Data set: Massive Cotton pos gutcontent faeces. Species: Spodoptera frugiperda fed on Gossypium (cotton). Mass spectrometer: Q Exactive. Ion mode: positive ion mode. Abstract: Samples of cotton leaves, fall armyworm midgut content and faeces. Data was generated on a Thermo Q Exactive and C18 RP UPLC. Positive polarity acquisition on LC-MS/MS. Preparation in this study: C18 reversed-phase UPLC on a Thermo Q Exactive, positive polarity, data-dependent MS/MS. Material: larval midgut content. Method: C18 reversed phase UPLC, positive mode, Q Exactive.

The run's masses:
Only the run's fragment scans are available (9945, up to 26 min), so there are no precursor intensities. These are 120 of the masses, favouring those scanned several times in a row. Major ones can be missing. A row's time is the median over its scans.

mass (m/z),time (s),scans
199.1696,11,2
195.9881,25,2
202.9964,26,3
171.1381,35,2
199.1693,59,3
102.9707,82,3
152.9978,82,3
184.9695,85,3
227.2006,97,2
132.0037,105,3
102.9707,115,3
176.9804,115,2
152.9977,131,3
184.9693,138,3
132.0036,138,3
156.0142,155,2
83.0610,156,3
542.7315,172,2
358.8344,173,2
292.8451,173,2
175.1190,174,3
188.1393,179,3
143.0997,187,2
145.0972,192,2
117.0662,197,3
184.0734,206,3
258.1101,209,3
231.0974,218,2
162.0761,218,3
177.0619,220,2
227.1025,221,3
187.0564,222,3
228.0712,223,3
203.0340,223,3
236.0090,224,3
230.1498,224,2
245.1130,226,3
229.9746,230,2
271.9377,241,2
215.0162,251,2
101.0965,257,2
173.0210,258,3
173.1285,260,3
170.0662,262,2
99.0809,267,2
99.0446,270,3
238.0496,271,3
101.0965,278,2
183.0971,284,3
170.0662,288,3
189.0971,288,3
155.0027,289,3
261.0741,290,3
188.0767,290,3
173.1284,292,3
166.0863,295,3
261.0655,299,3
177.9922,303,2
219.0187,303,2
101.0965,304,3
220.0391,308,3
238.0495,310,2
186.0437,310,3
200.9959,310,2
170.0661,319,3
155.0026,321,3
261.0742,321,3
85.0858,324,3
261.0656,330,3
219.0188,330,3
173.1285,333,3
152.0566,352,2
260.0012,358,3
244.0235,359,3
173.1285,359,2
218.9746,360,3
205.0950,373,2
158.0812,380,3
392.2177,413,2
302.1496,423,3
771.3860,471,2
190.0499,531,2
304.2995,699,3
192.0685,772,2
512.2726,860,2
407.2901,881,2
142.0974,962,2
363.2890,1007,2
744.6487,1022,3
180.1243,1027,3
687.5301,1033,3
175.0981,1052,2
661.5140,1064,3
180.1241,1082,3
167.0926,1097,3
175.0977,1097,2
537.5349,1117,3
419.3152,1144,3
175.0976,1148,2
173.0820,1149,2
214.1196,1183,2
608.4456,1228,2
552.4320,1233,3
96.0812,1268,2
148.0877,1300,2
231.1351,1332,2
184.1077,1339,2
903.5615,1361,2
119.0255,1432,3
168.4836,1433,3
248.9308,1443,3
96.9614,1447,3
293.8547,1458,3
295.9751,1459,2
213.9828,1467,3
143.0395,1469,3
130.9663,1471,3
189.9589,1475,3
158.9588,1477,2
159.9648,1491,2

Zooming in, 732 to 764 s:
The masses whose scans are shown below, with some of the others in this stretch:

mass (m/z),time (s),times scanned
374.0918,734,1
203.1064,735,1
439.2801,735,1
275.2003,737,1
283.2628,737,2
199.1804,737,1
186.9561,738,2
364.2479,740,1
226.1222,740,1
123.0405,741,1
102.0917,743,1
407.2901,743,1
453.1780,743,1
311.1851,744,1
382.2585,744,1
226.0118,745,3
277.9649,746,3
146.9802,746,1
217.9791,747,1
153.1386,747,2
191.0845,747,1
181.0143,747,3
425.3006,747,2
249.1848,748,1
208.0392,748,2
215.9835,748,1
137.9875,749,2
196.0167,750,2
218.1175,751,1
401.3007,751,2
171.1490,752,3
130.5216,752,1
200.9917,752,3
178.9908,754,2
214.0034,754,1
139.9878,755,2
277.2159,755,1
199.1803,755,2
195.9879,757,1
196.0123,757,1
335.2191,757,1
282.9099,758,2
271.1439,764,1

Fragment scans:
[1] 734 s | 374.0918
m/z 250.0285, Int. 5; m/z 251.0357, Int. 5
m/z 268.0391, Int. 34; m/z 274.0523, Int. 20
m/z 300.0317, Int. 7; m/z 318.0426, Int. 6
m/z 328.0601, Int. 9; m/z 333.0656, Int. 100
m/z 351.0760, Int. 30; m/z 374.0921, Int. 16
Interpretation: No confident formula. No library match.

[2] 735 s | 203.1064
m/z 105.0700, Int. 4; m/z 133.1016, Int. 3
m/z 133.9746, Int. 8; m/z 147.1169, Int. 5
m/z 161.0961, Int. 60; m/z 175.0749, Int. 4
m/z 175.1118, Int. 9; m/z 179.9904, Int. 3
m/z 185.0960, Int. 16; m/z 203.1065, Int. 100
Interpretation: Ion formula C13H15O2+; adduct and structure open. Confidence 1.00.
Fragment ions: 105.0700: C8H9+ (C5H6O2 lost); 133.1016: C10H13+ (C3H2O2 lost); 147.1169: C11H15+ (C2O2 lost); 161.0961: C11H13O+ (C2H2O lost); 175.0749: C11H11O2+ (C2H4 lost); 175.1118: C12H15O+ (CO lost); 185.0960: C13H13O+ (H2O lost); 203.1065: precursor

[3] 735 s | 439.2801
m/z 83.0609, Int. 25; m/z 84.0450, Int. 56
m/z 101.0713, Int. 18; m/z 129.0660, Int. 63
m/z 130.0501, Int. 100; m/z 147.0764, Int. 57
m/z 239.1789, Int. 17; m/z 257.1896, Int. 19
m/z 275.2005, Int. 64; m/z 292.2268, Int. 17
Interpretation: Ion formula C23H39N2O6+; adduct and structure open. Confidence 0.96.
Fragment ions: 83.0609: C4H7N2+; 84.0450: C4H6NO+; 101.0713: C4H9N2O+; 129.0660: C5H9N2O2+; 130.0501: C5H8NO3+; 147.0764: C5H11N2O3+; 257.1896: C18H25O+; 275.2005: C18H27O2+; 292.2268: C18H30NO2+

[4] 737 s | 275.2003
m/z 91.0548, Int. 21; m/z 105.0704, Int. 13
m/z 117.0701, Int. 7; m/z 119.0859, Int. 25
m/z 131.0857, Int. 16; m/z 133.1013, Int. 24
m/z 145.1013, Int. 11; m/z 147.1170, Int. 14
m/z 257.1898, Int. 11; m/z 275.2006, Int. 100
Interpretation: Ion formula C18H27O2+; adduct and structure open. Confidence 1.00.
Fragment ions: 91.0548: C7H7+; 105.0704: C8H9+; 117.0701: C9H9+; 119.0859: C9H11+; 131.0857: C10H11+; 133.1013: C10H13+; 145.1013: C11H13+; 147.1170: C11H15+; 257.1898: C18H25O+ (H2O lost); 275.2006: precursor

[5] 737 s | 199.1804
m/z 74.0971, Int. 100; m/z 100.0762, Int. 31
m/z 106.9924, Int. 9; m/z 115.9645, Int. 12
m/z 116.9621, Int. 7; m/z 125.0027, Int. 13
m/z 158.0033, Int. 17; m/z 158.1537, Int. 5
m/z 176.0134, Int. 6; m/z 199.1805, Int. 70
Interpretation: Tentative composition C11H23N2O+. Confidence 0.62.
Structure candidates for C11H22N2O [M+H]+, most likely first: 3-cyclohexyl-1,1-diethylurea, CCN(CC)C(=O)NC1CCCCC1 (0.38); none of these (0.62)
Fragment ions: 74.0971: C4H12N+; 100.0762: C5H10NO+ (C6H13N lost); 158.1537: C9H20NO+ (C2H3N lost); 199.1805: precursor

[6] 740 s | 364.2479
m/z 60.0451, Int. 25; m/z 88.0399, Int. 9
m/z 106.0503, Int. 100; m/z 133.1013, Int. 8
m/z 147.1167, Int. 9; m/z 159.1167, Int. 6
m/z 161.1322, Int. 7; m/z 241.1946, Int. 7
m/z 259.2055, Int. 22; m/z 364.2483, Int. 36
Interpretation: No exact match. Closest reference: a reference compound, CCCCCCCCCCCC(=O)NC(CO)C(=O)O ([M+H]+ 288.2169), shifted by +76.0313 (+C6H4). Likely C21H33NO4, observed as [M+H]+. The link is tentative.
Fragment ions: 60.0451: C2H6NO+; 88.0399: C3H6NO2+; 106.0503: C3H8NO3+; 133.1013: C10H13+; 147.1167: C11H15+; 159.1167: C12H15+; 161.1322: C12H17+; 259.2055: C18H27O+; 364.2483: precursor

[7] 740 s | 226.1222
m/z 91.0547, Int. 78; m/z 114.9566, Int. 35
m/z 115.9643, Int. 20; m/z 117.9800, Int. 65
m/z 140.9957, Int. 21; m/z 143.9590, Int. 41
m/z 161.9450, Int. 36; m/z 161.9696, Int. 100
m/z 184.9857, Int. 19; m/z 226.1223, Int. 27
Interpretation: Ion formula C15H16NO+; adduct and structure open. Some main peaks are unassigned, so the spectrum may be mixed.

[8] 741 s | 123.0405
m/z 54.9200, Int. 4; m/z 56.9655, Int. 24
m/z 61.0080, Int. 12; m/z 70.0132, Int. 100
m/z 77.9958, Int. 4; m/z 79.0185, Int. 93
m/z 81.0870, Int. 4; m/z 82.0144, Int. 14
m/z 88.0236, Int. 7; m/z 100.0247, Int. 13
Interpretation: Probably not a sample metabolite as such: magnesium adduct ion, MgC4H7N2O+. Confidence 0.75.

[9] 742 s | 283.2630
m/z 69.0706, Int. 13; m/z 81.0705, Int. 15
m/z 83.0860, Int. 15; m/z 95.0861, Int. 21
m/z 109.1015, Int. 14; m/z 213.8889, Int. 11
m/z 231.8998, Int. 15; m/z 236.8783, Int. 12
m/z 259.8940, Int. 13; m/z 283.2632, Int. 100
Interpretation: C18H35O2+; most likely C18H34O2 as [M+H]+. No structure assigned. Confidence 0.72.
Fragment ions: 69.0706: C5H9+; 81.0705: C6H9+; 83.0860: C6H11+; 95.0861: C7H11+; 109.1015: C8H13+; 283.2632: precursor

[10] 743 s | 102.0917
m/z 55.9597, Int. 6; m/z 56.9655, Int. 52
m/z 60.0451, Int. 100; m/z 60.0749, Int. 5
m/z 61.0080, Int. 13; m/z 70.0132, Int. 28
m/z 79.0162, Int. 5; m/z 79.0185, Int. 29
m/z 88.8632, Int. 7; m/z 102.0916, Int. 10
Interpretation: Tentative composition C5H12NO+. The call may need more than this one scan. Some main peaks are unassigned, so the spectrum may be mixed.

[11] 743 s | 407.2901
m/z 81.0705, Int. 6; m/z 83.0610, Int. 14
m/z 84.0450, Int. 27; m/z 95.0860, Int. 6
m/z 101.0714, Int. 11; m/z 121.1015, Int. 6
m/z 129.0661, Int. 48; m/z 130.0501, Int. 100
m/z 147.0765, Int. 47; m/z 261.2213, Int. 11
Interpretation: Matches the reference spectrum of FA 18:3 amide of glutamine: C23H38N2O4, ion [M+H]+.
Fragment ions: 81.0705: C6H9+; 83.0610: C4H7N2+; 84.0450: C4H6NO+; 95.0860: C7H11+; 101.0714: C4H9N2O+; 121.1015: C9H13+; 129.0661: C5H9N2O2+; 130.0501: C5H8NO3+; 147.0765: C5H11N2O3+; 261.2213: C18H29O+

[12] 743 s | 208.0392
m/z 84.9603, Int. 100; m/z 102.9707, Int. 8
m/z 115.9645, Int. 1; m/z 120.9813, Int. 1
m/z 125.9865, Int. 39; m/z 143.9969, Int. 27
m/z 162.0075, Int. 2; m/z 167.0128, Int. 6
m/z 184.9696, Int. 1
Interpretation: Probably not a sample metabolite as such: calcium adduct ion, CaC7H10N3O2+. Confidence 0.80.

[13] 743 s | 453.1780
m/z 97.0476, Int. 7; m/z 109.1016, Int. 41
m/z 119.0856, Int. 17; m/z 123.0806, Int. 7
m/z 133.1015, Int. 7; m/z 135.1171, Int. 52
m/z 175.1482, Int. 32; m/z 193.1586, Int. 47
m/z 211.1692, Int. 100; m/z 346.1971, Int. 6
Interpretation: C19H33O10S+; most likely C19H32O10S as [M+H]+. No structure assigned. Confidence 0.97.
Structure candidates for C19H32O10S [M+H]+, most likely first: CC1=CC(=O)CC(C)(C)C1CCC(C)OC1OC(COS(=O)(=O)O)C(O)C(O)C1O (0.11); CC1=CC(=O)CC(C)(C)C1CCC(C)OC1OC(CO)C(O)C(OS(=O)(=O)O)C1O (in silico) (0.07); none of these (0.82)
Fragment ions: 109.1016: C8H13+; 119.0856: C9H11+; 123.0806: C8H11O+; 133.1015: C10H13+; 135.1171: C10H15+; 175.1482: C13H19+; 193.1586: C13H21O+; 211.1692: C13H23O2+

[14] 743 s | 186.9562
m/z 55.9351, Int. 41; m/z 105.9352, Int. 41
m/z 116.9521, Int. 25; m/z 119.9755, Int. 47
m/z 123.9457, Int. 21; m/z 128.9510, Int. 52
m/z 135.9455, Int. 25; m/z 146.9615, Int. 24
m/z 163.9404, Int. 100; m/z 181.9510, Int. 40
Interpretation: Reads as inorganic or metal-containing ion. Confidence 0.80.

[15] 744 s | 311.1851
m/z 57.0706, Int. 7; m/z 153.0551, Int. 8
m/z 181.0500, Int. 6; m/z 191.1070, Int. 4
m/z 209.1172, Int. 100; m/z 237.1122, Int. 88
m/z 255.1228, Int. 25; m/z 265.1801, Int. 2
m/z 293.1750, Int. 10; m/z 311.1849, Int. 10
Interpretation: C17H27O5+; most likely C17H26O5 as [M+H]+. No structure assigned. Confidence 0.83.
Fragment ions: 57.0706: C4H9+; 153.0551: C8H9O3+; 181.0500: C9H9O4+; 209.1172: C12H17O3+; 237.1122: C13H17O4+ (C4H10O lost); 255.1228: C13H19O5+ (C4H8 lost); 293.1750: C17H25O4+ (H2O lost); 311.1849: precursor

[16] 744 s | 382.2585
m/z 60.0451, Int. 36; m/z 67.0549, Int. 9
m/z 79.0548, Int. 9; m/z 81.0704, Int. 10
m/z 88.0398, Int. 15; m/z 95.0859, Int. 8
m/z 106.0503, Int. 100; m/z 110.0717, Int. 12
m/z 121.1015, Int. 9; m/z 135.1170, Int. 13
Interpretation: C21H36NO5+; most likely C21H35NO5 as [M+H]+. No structure assigned. Confidence 0.91.
Fragment ions: 60.0451: C2H6NO+; 67.0549: C5H7+; 79.0548: C6H7+; 81.0704: C6H9+; 88.0398: C3H6NO2+; 95.0859: C7H11+; 106.0503: C3H8NO3+; 121.1015: C9H13+; 135.1170: C10H15+

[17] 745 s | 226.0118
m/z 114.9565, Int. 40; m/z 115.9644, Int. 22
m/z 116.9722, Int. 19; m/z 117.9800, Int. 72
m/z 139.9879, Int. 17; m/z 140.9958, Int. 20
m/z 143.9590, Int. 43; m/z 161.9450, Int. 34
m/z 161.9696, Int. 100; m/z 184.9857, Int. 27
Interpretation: Reads as inorganic or metal-containing ion. Confidence 0.80.

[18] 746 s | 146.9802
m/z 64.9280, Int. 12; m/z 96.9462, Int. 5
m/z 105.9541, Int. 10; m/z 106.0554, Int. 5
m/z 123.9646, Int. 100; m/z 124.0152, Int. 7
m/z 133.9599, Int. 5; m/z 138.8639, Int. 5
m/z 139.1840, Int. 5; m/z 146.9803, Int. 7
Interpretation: Probably not a sample metabolite as such: magnesium adduct ion, MgC2H4N2O2Cl+. Confidence 0.69.

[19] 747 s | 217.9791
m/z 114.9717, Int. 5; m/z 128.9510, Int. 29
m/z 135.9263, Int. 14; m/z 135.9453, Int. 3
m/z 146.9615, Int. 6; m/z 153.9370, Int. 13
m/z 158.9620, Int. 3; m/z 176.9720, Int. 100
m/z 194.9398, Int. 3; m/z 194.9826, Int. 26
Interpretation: Reads as inorganic or metal-containing ion. Confidence 0.80.

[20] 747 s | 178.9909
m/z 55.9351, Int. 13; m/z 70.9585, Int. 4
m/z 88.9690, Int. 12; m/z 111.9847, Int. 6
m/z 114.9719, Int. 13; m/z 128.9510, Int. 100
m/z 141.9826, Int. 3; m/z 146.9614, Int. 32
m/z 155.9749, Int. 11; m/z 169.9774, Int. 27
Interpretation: Reads as inorganic or metal-containing ion. Confidence 0.80.

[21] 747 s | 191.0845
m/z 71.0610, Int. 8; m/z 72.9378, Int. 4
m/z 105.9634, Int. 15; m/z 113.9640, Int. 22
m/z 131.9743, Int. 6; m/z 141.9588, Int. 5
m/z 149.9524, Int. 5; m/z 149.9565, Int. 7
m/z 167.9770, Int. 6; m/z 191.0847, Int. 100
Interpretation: By mass alone: 71.0610 C3H7N2+. No confident formula. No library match.

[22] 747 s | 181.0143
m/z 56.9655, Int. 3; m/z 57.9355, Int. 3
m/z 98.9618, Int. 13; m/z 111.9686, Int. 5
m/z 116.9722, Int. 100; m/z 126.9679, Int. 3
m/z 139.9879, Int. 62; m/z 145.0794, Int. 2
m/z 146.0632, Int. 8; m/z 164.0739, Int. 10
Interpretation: Reads as inorganic or metal-containing ion. Confidence 0.80.

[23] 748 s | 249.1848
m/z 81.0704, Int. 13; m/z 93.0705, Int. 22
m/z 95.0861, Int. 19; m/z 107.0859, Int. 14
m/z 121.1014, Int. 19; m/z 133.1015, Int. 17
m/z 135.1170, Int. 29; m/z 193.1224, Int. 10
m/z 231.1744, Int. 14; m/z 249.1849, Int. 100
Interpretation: Ion formula C16H25O2+; adduct and structure open. Confidence 1.00.
Fragment ions: 81.0704: C6H9+; 93.0705: C7H9+; 95.0861: C7H11+; 107.0859: C8H11+; 121.1014: C9H13+; 133.1015: C10H13+; 135.1170: C10H15+; 193.1224: C12H17O2+ (C4H8 lost); 231.1744: C16H23O+ (H2O lost); 249.1849: precursor

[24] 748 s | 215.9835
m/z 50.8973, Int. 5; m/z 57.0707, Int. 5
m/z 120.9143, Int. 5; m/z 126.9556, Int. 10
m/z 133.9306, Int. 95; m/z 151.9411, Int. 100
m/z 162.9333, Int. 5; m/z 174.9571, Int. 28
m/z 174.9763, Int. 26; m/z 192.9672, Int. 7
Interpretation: Reads as inorganic or metal-containing ion. Confidence 0.80.

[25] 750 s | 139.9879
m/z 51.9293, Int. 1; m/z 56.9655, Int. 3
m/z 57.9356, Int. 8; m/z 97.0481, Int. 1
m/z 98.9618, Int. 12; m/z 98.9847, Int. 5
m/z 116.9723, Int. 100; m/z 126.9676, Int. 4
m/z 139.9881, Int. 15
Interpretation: Reads as inorganic or metal-containing ion. Confidence 0.80.

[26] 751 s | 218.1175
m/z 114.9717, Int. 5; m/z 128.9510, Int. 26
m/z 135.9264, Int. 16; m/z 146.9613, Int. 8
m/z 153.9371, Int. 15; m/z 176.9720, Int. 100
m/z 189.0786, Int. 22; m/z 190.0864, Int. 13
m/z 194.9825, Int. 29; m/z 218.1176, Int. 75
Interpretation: Tentative composition C13H16NO2+. Some main peaks are unassigned, so the spectrum may be mixed.

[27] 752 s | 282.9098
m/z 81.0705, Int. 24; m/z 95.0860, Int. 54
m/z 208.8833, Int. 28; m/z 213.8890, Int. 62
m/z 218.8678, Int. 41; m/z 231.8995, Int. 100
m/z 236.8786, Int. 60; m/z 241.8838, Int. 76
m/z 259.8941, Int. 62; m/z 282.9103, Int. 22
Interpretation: Reads as inorganic or metal-containing ion. Confidence 0.80.

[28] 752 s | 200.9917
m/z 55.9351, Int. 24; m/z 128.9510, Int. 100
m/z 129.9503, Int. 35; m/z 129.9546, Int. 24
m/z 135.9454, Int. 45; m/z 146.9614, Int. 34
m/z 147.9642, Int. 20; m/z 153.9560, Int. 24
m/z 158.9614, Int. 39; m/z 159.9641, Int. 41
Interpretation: Reads as inorganic or metal-containing ion. Confidence 0.80.

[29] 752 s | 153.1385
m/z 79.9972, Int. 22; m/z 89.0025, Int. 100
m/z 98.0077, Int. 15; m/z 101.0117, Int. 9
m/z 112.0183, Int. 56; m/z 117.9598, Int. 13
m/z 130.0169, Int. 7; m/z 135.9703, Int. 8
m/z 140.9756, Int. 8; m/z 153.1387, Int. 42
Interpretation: Ion formula C9H17N2+; adduct and structure open. This ion alone may not settle the call. Some main peaks are unassigned, so the spectrum may be mixed.

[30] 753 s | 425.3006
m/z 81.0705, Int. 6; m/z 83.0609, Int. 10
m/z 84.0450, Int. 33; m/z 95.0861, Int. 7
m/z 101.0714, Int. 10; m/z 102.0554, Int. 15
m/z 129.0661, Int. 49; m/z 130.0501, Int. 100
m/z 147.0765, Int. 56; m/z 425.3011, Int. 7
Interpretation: C23H41N2O5+; most likely C23H40N2O5 as [M+H]+. No structure assigned. Confidence 0.90. Likely class: Carboxylic acids and derivatives.
Fragment ions: 81.0705: C6H9+; 83.0609: C4H7N2+; 84.0450: C4H6NO+; 95.0861: C7H11+; 101.0714: C4H9N2O+; 102.0554: C4H8NO2+; 129.0661: C5H9N2O2+; 130.0501: C5H8NO3+; 147.0765: C5H11N2O3+; 425.3011: precursor

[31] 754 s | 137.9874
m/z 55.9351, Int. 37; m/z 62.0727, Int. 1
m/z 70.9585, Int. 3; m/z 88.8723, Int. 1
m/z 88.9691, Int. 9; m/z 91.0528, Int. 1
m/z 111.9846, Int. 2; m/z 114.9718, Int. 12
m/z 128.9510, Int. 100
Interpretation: Reads as inorganic or metal-containing ion. Confidence 0.80.

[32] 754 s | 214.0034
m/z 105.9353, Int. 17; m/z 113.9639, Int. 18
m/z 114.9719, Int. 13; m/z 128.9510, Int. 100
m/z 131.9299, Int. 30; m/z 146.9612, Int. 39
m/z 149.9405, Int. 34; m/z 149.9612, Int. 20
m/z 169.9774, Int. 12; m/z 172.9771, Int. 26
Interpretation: Reads as inorganic or metal-containing ion. Confidence 0.80.

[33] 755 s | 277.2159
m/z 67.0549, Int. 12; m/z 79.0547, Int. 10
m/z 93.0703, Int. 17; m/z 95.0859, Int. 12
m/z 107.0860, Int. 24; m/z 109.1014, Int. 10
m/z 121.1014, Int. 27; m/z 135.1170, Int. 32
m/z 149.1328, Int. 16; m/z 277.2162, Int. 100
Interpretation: Ion formula C18H29O2+; adduct and structure open. Confidence 1.00.
Fragment ions: 67.0549: C5H7+; 79.0547: C6H7+; 93.0703: C7H9+; 95.0859: C7H11+; 107.0860: C8H11+; 109.1014: C8H13+; 121.1014: C9H13+; 135.1170: C10H15+; 149.1328: C11H17+; 277.2162: precursor

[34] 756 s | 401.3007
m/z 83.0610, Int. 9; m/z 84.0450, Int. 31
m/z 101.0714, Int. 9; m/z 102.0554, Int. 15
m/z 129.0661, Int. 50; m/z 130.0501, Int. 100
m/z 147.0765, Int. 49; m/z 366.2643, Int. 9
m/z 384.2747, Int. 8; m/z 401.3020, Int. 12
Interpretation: C21H41N2O5+; most likely C21H40N2O5 as [M+H]+. No structure assigned. Confidence 0.99.
Structure candidates for C21H40N2O5 [M+H]+, most likely first: CCCCCCCCC(O)CCCCCCC(=O)NC(CCC(N)=O)C(=O)O (in silico) (0.09); 3-hydroxyhexadecanoyl glutamine, CCCCCCCCCCCCCC(O)CC(=O)NC(CCC(N)=O)C(=O)O (in silico) (0.07); NC(=O)CCC(NC(=O)CCCCCCCCCCCCCCCO)C(=O)O (in silico) (0.05); none of these (0.79)
Fragment ions: 83.0610: C4H7N2+; 84.0450: C4H6NO+; 101.0714: C4H9N2O+; 102.0554: C4H8NO2+; 129.0661: C5H9N2O2+; 130.0501: C5H8NO3+; 147.0765: C5H11N2O3+; 366.2643: C21H36NO4+ (H2O + NH3 lost); 384.2747: C21H38NO5+ (NH3 lost); 401.3020: precursor

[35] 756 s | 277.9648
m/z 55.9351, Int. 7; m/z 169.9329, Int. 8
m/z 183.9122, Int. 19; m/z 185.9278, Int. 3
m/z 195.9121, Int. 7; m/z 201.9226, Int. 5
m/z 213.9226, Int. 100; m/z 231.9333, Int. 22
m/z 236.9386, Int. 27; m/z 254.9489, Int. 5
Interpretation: Reads as inorganic or metal-containing ion. Confidence 0.80.

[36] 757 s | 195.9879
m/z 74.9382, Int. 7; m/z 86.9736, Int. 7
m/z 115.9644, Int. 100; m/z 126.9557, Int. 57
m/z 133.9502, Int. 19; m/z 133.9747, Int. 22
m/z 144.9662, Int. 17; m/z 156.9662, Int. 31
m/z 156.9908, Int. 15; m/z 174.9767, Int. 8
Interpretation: Reads as inorganic or metal-containing ion. Confidence 0.80.

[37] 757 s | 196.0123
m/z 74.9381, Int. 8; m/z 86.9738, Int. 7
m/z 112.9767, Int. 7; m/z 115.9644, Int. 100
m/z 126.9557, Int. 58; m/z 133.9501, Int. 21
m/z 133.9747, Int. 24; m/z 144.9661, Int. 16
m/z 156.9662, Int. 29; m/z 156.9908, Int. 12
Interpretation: Reads as inorganic or metal-containing ion. Confidence 0.80.

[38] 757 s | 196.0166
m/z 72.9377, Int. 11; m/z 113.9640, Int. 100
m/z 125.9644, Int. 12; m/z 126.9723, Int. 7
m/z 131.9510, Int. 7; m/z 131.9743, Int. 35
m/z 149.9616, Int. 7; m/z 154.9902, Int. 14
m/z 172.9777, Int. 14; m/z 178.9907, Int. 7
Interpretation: Reads as inorganic or metal-containing ion. Confidence 0.80.

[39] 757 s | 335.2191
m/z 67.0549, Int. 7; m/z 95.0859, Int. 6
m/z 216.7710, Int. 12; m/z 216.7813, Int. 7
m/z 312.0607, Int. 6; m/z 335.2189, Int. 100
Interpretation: Tentative composition C18H32NaO4+. A better scan would help confirm this.

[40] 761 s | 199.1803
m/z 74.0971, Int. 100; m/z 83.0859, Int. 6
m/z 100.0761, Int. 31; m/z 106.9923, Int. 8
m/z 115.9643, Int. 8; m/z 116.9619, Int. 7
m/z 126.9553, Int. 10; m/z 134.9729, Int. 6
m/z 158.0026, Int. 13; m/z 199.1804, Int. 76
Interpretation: C11H23N2O+; most likely C11H22N2O as [M+H]+. No structure assigned. Confidence 0.71.
Structure candidates for C11H22N2O [M+H]+, most likely first: 3-cyclohexyl-1,1-diethylurea, CCN(CC)C(=O)NC1CCCCC1 (0.34); 1-butyl-3-cyclohexylurea, CCCCNC(=O)NC1CCCCC1 (0.04); 1-butyl-3-(2-cyclobutylethyl)urea, CCCCNC(=O)NCCC1CCC1 (0.03); none of these (0.59)
Fragment ions: 74.0971: C4H12N+; 83.0859: C6H11+; 100.0761: C5H10NO+ (C6H13N lost); 199.1804: precursor

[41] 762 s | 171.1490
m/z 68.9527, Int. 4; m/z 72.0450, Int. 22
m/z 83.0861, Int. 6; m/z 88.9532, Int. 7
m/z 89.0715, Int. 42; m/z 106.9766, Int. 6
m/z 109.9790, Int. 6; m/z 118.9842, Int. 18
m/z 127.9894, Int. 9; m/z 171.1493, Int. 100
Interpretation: [M+H]+ of C9H18N2O, probably 3-Cyclohexyl-1,1-dimethylurea, CN(C)C(=O)NC1CCCCC1. Confidence 0.72.
Structure candidates for C9H18N2O [M+H]+, most likely first: 3-Cyclohexyl-1,1-dimethylurea, CN(C)C(=O)NC1CCCCC1 (0.72); none of these (0.28)
Fragment ions: 72.0450: C3H6NO+ (C6H13N lost); 83.0861: C6H11+ from *C1CCCCC1; 89.0715: C3H9N2O+ (C6H10 lost); 171.1493: precursor

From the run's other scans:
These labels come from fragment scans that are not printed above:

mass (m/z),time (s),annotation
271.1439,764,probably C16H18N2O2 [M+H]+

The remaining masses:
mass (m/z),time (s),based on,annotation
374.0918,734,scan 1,not assigned
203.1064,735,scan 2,C13H15O2+
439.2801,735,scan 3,C23H39N2O6+
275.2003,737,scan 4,C18H27O2+
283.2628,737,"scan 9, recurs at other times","probably C18H34O2 [M+H]+ (perhaps background, or a peak's tail)"
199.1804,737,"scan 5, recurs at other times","tentatively C11H23N2O+ (perhaps background, or a peak's tail)"
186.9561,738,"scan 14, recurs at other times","probably an inorganic or metal-containing ion (perhaps background, or a peak's tail)"
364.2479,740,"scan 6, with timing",probably [M+H-H2O]+ of the molecule that gives 382.2585 (C21H35NO5)
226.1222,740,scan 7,probably C15H16NO+ (the spectrum may be mixed)
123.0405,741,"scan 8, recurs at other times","probably a magnesium adduct ion (perhaps background, or a peak's tail)"
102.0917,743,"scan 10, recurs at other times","tentatively C5H12NO+ (the spectrum may be mixed) (perhaps background, or a peak's tail)"
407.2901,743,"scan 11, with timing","putatively FA 18:3 amide of glutamine, C23H38N2O4 [M+H]+, though it may just be [M+H-H2O]+ of the molecule that gives 425.3006 (C23H40N2O5)"
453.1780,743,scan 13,probably C19H32O10S [M+H]+
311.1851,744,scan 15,probably C17H26O5 [M+H]+
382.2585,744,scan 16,probably C21H35NO5 [M+H]+
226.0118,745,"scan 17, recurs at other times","probably an inorganic or metal-containing ion (perhaps background, or a peak's tail)"
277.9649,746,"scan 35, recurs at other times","probably an inorganic or metal-containing ion (perhaps background, or a peak's tail)"
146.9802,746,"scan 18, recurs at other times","probably a magnesium adduct ion (perhaps background, or a peak's tail)"
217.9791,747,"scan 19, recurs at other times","probably an inorganic or metal-containing ion (perhaps background, or a peak's tail)"
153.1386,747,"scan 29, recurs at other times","probably C9H17N2+ (the spectrum may be mixed) (perhaps background, or a peak's tail)"
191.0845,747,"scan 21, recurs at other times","not assigned (perhaps background, or a peak's tail)"
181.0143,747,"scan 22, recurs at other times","probably an inorganic or metal-containing ion (perhaps background, or a peak's tail)"
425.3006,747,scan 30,probably C23H40N2O5 [M+H]+
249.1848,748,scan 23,C16H25O2+
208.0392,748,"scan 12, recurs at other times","probably a calcium adduct ion (perhaps background, or a peak's tail)"
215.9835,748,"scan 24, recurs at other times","probably an inorganic or metal-containing ion (perhaps background, or a peak's tail)"
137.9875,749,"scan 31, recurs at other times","probably an inorganic or metal-containing ion (perhaps background, or a peak's tail)"
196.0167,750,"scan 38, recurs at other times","probably an inorganic or metal-containing ion (perhaps background, or a peak's tail)"
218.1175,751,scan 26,tentatively C13H16NO2+ (the spectrum may be mixed)
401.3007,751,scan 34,probably C21H40N2O5 [M+H]+
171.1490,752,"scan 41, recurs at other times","likely 3-Cyclohexyl-1,1-dimethylurea, C9H18N2O [M+H]+ (perhaps background, or a peak's tail)"
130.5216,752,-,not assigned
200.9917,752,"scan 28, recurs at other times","probably an inorganic or metal-containing ion (perhaps background, or a peak's tail)"
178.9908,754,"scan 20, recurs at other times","probably an inorganic or metal-containing ion (perhaps background, or a peak's tail)"
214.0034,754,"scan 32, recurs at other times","probably an inorganic or metal-containing ion (perhaps background, or a peak's tail)"
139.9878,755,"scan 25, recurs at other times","probably an inorganic or metal-containing ion (perhaps background, or a peak's tail)"
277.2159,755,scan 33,C18H29O2+
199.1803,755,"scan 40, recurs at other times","probably C11H22N2O [M+H]+ (perhaps background, or a peak's tail)"
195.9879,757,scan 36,probably an inorganic or metal-containing ion
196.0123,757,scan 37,probably an inorganic or metal-containing ion
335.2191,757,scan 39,tentatively C18H32NaO4+
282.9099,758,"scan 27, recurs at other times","probably an inorganic or metal-containing ion (perhaps background, or a peak's tail)"

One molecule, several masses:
- At 744 s, 2 masses probably come from one molecule, C21H35NO5: 382.2585 [M+H]+ and 364.2479 [M+H-H2O]+.